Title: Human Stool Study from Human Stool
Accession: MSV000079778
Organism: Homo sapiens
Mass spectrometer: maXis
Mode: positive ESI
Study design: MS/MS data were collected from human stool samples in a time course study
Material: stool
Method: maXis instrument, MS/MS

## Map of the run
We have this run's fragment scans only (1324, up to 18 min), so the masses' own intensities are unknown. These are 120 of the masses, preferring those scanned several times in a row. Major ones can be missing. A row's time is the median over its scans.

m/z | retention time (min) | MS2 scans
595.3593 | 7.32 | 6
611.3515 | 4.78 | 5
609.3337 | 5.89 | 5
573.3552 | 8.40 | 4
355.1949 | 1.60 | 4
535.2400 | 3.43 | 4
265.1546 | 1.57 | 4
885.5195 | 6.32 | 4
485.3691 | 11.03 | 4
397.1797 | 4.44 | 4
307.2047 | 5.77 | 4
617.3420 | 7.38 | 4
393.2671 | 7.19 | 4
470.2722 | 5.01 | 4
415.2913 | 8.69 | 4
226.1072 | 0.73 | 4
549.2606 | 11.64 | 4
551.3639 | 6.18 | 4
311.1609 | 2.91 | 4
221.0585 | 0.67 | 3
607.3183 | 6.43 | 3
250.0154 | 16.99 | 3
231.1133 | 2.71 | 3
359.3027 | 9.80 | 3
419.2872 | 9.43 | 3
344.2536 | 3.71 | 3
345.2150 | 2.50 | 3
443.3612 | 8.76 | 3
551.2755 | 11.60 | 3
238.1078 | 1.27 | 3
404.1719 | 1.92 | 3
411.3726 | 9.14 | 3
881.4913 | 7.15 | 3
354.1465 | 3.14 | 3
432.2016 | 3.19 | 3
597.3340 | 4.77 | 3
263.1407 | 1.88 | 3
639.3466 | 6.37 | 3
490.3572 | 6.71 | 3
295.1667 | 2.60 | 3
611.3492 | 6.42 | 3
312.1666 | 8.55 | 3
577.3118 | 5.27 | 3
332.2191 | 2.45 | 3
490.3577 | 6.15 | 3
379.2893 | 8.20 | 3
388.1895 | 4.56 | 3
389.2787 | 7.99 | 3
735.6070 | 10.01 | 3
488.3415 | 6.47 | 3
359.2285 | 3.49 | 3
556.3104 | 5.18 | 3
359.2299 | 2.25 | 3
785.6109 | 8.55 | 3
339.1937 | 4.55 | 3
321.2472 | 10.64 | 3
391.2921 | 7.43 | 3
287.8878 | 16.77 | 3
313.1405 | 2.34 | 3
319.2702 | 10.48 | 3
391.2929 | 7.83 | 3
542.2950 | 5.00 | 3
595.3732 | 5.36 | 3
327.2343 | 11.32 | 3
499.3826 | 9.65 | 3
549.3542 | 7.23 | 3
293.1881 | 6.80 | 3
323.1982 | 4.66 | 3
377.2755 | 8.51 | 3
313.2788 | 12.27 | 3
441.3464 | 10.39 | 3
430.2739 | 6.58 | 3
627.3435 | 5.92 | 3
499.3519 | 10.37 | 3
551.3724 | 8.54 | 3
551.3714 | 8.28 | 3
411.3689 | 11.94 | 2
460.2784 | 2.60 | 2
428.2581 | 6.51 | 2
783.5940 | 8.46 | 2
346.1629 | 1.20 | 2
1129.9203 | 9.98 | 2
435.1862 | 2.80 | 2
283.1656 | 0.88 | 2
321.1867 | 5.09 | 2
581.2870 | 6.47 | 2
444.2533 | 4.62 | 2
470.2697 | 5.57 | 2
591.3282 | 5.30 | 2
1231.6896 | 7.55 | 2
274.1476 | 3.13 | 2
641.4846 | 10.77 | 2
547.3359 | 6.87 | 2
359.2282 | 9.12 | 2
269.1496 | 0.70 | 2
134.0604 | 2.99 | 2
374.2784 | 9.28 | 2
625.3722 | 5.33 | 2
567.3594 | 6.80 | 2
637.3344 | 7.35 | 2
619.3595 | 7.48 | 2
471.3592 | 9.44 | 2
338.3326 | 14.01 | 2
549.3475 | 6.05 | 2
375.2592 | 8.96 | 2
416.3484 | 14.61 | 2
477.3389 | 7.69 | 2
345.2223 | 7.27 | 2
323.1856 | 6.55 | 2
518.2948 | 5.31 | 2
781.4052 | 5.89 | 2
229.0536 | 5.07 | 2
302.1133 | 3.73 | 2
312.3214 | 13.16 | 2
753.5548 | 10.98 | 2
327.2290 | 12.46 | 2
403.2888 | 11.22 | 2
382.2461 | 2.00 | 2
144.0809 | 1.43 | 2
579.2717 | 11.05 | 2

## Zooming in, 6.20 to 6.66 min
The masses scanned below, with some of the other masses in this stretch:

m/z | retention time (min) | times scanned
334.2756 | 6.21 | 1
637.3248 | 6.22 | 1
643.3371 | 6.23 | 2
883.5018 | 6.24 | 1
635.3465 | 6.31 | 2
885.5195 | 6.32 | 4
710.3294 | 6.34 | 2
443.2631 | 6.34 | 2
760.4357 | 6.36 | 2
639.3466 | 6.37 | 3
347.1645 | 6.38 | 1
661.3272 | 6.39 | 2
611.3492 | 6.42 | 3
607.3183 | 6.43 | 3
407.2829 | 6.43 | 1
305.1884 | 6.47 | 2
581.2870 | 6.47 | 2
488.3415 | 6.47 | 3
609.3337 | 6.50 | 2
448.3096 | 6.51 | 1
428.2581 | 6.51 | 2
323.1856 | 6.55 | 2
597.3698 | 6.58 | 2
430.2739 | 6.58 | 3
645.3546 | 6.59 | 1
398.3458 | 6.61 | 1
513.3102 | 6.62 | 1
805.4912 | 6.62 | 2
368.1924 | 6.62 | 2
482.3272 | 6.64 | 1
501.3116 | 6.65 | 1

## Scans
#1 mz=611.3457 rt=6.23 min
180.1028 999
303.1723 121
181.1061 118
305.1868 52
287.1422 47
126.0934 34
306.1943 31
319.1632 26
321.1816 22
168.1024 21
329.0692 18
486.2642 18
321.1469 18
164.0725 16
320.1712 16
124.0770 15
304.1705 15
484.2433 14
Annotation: Tentative composition C33H47N4O7+. Likely class: Tetrapyrroles and derivatives.

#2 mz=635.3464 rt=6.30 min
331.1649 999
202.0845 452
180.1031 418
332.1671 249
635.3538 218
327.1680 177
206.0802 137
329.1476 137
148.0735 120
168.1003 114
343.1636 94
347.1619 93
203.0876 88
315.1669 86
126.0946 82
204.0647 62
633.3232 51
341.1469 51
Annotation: Tentative composition C33H48N4NaO7+.

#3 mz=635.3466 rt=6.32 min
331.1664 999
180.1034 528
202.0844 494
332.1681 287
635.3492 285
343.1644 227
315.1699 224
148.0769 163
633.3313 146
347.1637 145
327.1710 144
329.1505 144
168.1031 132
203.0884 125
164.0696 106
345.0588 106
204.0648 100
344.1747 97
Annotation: Likely formula C33H48N4O7 ([M+Na]+, ion C33H48N4NaO7+).
Fragment ions:
  148.0769 C9H10NO+
  168.1031 C9H14NO2+
  635.3492 C33H48N4NaO7+ precursor

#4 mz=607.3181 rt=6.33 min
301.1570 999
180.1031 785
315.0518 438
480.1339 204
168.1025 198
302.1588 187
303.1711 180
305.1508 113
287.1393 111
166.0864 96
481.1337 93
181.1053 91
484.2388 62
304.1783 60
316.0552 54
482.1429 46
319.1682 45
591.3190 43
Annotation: Tentative composition C33H43N4O7+. This scan alone may not settle the call.
Fragment ions:
  166.0864 C9H12NO2+
  168.1025 C9H14NO2+
  287.1393 C16H19N2O3+

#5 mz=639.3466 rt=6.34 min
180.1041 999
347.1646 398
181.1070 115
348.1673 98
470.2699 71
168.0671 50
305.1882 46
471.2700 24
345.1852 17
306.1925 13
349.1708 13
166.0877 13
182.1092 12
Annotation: No confident match or formula.

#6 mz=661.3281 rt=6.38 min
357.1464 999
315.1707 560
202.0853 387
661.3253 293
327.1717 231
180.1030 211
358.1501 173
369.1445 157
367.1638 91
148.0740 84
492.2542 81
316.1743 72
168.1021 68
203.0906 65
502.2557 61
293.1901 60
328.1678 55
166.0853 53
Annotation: Likely formula C34H46N4O8 ([M+Na]+, ion C34H46N4NaO8+).
Fragment ions:
  168.1021 C9H14NO2+
  661.3253 C34H46N4NaO8+ precursor

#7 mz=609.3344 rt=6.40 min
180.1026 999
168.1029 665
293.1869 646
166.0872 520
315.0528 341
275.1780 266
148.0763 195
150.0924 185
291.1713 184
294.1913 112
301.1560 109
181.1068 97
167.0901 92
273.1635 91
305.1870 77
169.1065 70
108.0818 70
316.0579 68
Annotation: Likely formula C33H44N4O7 ([M+H]+, ion C33H45N4O7+). This scan alone may not settle the call.
Fragment ions:
  108.0818 C7H10N+
  148.0763 C9H10NO+
  150.0924 C9H12NO+
  166.0872 C9H12NO2+
  168.1029 C9H14NO2+
  273.1635 C21H21+

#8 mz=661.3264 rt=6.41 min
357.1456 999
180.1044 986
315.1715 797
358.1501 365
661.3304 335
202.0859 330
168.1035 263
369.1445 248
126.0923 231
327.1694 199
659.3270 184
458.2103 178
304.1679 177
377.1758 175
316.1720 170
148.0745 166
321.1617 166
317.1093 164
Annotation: Likely formula C34H46N4O8 ([M+Na]+, ion C34H46N4NaO8+). Likely class: Tetrapyrroles and derivatives. This scan alone may not settle the call.
Fragment ions:
  126.0923 C7H12NO+
  168.1035 C9H14NO2+

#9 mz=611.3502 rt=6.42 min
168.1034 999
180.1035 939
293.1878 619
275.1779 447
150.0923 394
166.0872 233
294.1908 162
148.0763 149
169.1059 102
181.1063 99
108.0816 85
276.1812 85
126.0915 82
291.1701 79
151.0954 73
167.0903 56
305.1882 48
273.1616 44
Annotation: Tentative composition C33H47N4O7+.
Fragment ions:
  108.0816 C7H10N+
  126.0915 C7H12NO+
  148.0763 C9H10NO+
  150.0923 C9H12NO+
  166.0872 C9H12NO2+
  168.1034 C9H14NO2+
  291.1701 C16H23N2O3+

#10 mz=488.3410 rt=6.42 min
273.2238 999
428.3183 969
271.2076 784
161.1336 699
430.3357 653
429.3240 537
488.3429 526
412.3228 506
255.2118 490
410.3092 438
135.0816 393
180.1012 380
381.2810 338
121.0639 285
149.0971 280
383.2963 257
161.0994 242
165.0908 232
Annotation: Tentatively CC(=O)OC1CCC2(C)C(CCC3C2CCC2(C)C3CC3OC4(OCC(C)CC4=NO)C(C)C32)C1 or a related isomer (C29H45NO5, [M+H]+).
Chance of each structure for C29H45NO5 [M+H]+:
  CC(=O)OC1CCC2(C)C(CCC3C2CCC2(C)C3CC3OC4(OCC(C)CC4=NO)C(C)C32)C1: 0.16
  CC(=O)OC1CCC2(C)C(CCC3C2CCC2(C)C3CC3OC4(CC(C)CO4)C(=NO)C(C)C32)C1: 0.04
  not listed: 0.80
Fragment ions:
  121.0639 C8H9O+
  135.0816 C9H11O+
  149.0971 C10H13O+
  161.1336 C12H17+
  165.0908 C10H13O2+
  255.2118 C19H27+
  271.2076 C19H27O+
  273.2238 C19H29O+
  381.2810 C26H37O2+
  383.2963 C26H39O2+
  410.3092 C27H40NO2+
  412.3228 C27H42NO2+
  428.3183 C27H42NO3+
  430.3357 C27H44NO3+
  488.3429 C29H46NO5+ precursor

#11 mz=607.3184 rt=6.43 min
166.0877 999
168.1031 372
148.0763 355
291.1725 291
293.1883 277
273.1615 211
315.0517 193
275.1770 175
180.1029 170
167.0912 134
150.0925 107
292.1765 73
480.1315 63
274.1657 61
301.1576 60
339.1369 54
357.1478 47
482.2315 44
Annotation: Tentative composition C33H43N4O7+. Likely class: Tetrapyrroles and derivatives.
Fragment ions:
  148.0763 C9H10NO+
  150.0925 C9H12NO+
  166.0877 C9H12NO2+
  168.1031 C9H14NO2+

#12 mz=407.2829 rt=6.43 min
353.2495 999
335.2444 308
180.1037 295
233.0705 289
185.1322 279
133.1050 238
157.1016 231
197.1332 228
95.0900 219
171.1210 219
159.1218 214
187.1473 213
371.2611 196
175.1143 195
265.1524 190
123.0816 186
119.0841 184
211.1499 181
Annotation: Tentative composition C24H39O5+. Some main peaks are unassigned, so the spectrum may be mixed.

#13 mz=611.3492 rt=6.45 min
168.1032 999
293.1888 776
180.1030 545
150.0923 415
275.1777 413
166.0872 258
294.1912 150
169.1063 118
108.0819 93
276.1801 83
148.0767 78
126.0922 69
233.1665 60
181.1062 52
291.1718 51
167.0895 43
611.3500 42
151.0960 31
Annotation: Tentative composition C33H47N4O7+.
Fragment ions:
  108.0819 C7H10N+
  126.0922 C7H12NO+
  148.0767 C9H10NO+
  150.0923 C9H12NO+
  166.0872 C9H12NO2+
  168.1032 C9H14NO2+
  233.1665 C14H21N2O+
  611.3500 C33H47N4O7+ precursor

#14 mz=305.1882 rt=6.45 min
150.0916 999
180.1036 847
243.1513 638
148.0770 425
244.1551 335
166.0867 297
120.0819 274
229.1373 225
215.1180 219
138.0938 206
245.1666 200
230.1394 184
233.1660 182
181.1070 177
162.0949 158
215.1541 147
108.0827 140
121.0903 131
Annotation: Neutral losses: C2H4O2 to 245.1666. By mass alone: 108.0827 C7H10N+.

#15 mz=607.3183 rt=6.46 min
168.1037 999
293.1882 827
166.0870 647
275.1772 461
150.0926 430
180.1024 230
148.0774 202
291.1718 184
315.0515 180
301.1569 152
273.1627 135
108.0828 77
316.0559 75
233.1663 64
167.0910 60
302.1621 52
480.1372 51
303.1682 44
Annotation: Tentative composition C33H43N4O7+. This scan alone may not settle the call.
Fragment ions:
  148.0774 C9H10NO+
  150.0926 C9H12NO+
  166.0870 C9H12NO2+
  168.1037 C9H14NO2+
  233.1663 C14H21N2O+

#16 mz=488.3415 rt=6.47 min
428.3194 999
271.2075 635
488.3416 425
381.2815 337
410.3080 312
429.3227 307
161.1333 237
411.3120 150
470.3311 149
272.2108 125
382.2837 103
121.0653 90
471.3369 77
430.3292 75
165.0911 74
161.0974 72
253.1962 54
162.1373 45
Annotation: Likely formula C29H45NO5 ([M+H]+, ion C29H46NO5+). Likely class: Steroids and steroid derivatives.
Fragment ions:
  121.0653 C8H9O+
  161.0974 C11H13O+
  161.1333 C12H17+
  165.0911 C10H13O2+
  253.1962 C19H25+
  271.2075 C19H27O+
  381.2815 C26H37O2+
  410.3080 C27H40NO2+
  428.3194 C27H42NO3+
  430.3292 C27H44NO3+
  470.3311 C29H44NO4+
  488.3416 C29H46NO5+ precursor

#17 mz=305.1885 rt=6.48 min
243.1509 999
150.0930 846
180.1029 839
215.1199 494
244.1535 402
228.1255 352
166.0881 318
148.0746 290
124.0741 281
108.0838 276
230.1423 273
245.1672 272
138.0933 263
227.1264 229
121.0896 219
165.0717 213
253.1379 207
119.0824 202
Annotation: Neutral losses: C2H4O2 to 245.1672. By mass alone: 138.0933 C8H12NO+.

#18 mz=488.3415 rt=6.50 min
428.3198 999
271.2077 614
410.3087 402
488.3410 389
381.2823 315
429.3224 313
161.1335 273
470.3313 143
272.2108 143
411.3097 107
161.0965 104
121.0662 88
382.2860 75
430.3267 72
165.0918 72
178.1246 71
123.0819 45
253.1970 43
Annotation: Likely formula C29H45NO5 ([M+H]+, ion C29H46NO5+).
Fragment ions:
  121.0662 C8H9O+
  123.0819 C8H11O+
  161.0965 C11H13O+
  161.1335 C12H17+
  165.0918 C10H13O2+
  178.1246 C11H16NO+
  253.1970 C19H25+
  271.2077 C19H27O+
  381.2823 C26H37O2+
  410.3087 C27H40NO2+
  428.3198 C27H42NO3+
  470.3313 C29H44NO4+
  488.3410 C29H46NO5+ precursor

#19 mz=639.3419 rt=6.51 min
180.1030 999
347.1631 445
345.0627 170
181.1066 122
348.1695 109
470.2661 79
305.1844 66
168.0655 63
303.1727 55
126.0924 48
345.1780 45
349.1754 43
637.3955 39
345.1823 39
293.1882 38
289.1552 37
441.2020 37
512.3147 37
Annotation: Appears at about the same time as scan 6, and the two masses fit one molecule, C34H46N4O8, as [M+Na]+ there and [M+H]+ here. So this ion is probably C34H47N4O8+.
Fragment ions:
  126.0924 C7H12NO+
  168.0655 C8H10NO3+

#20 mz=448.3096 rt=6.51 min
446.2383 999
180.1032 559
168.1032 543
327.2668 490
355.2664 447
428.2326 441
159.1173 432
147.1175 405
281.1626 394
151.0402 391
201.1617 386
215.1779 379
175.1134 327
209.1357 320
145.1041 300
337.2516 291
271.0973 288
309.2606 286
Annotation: Tentative composition C26H42NO5+. This scan alone may not settle the call.
Fragment ions:
  147.1175 C11H15+
  151.0402 C8H7O3+
  159.1173 C12H15+
  168.1032 C9H14NO2+
  175.1134 C12H15O+
  201.1617 C15H21+
  215.1779 C16H23+
  309.2606 C23H33+
  327.2668 C23H35O+
  337.2516 C24H33O+
  355.2664 C24H35O2+

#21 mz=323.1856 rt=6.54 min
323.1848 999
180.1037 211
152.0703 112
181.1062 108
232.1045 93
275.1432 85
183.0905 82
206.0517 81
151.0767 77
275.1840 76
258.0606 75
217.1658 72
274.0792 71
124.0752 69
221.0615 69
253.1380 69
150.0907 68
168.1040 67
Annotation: Tentative composition C18H27O5+. This spectrum alone may not be enough to confirm it.

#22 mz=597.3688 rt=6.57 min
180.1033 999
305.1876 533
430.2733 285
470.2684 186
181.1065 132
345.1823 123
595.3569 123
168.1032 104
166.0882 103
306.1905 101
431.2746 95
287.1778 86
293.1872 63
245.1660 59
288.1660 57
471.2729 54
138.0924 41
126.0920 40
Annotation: [M+H]+ of C33H48N4O6; best candidate, uncertain: Stercobilinogen, CCC1C(=O)NC(Cc2[nH]c(Cc3[nH]c(CC4NC(=O)C(C)C4CC)c(C)c3CCC(=O)O)c(CCC(=O)O)c2C)C1C. Likely class: Tetrapyrroles and derivatives.
Chance of each structure for C33H48N4O6 [M+H]+:
  Stercobilinogen, CCC1C(=O)NC(Cc2[nH]c(Cc3[nH]c(CC4NC(=O)C(C)C4CC)c(C)c3CCC(=O)O)c(CCC(=O)O)c2C)C1C: 0.58
  not listed: 0.42
Fragment ions:
  126.0920 C7H12NO+
  138.0924 C8H12NO+
  166.0882 C9H12NO2+
  168.1032 C9H14NO2+
  245.1660 C15H21N2O+

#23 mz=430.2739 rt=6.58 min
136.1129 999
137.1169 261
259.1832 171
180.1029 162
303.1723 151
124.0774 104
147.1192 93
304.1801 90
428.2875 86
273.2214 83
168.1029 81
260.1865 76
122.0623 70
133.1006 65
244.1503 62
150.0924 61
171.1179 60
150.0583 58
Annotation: By mass alone: 136.1129 C9H14N+, 124.0774 C7H10NO+.

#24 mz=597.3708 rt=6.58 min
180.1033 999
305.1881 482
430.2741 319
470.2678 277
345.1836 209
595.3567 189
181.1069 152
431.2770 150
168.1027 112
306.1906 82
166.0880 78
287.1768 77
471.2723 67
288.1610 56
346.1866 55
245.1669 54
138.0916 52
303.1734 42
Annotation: [M+H]+ of C33H48N4O6; best candidate, uncertain: Stercobilinogen, CCC1C(=O)NC(Cc2[nH]c(Cc3[nH]c(CC4NC(=O)C(C)C4CC)c(C)c3CCC(=O)O)c(CCC(=O)O)c2C)C1C. This scan alone may not settle the call.
Chance of each structure for C33H48N4O6 [M+H]+:
  Stercobilinogen, CCC1C(=O)NC(Cc2[nH]c(Cc3[nH]c(CC4NC(=O)C(C)C4CC)c(C)c3CCC(=O)O)c(CCC(=O)O)c2C)C1C: 0.50
  not listed: 0.50
Fragment ions:
  138.0916 C8H12NO+
  166.0880 C9H12NO2+
  168.1027 C9H14NO2+
  245.1669 C15H21N2O+
  288.1610 C17H22NO3+

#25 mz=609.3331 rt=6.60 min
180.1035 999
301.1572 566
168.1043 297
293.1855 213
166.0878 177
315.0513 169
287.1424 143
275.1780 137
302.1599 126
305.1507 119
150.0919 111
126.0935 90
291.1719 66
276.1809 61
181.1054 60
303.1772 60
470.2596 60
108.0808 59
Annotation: Likely formula C33H44N4O7 ([M+H]+, ion C33H45N4O7+). This scan alone may not settle the call.
Fragment ions:
  108.0808 C7H10N+
  150.0919 C9H12NO+
  166.0878 C9H12NO2+
  470.2596 C26H36N3O5+

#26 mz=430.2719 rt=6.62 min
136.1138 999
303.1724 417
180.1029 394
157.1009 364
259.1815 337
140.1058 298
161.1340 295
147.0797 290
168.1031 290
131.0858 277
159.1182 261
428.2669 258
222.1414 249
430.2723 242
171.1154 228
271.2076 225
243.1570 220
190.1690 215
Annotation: By mass alone: 136.1138 C9H14N+.

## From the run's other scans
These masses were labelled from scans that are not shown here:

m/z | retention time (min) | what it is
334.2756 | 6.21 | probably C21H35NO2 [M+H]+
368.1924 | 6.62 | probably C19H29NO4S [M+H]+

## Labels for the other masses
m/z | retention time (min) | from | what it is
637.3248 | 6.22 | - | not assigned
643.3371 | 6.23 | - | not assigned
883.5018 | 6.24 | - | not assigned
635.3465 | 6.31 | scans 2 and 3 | probably C33H48N4O7 [M+Na]+
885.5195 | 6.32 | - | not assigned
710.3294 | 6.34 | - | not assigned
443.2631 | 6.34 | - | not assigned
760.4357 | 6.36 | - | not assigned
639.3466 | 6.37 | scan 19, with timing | probably [M+H]+ of the molecule that gives 661.3272 (C34H46N4O8)
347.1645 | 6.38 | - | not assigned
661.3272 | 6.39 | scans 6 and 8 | probably C34H46N4O8 [M+Na]+
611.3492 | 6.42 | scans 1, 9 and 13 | tentatively C33H47N4O7+
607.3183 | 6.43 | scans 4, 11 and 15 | tentatively C33H43N4O7+
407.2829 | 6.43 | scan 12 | tentatively C24H39O5+ (the spectrum may be mixed)
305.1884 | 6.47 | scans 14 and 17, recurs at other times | not assigned (perhaps background, or a peak's tail)
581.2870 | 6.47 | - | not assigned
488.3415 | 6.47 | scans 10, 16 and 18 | tentatively CC(=O)OC1CCC2(C)C(CCC3C2CCC2(C)C3CC3OC4(OCC(C)CC4=NO)C(C)C32)C1 or an isomer, C29H45NO5 [M+H]+
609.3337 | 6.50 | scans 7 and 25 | probably C33H44N4O7 [M+H]+
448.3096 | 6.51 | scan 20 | tentatively C26H42NO5+
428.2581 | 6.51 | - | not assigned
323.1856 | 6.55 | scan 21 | tentatively C18H27O5+
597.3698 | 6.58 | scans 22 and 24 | tentatively Stercobilinogen, C33H48N4O6 [M+H]+
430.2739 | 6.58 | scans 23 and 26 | not assigned
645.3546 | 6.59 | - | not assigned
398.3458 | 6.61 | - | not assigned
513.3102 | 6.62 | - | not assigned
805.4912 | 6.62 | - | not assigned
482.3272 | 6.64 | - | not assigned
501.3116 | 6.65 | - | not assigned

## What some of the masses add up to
- At 6.39 min, 2 masses probably come from one molecule, C34H46N4O8: 661.3272 [M+Na]+ and 639.3466 [M+H]+.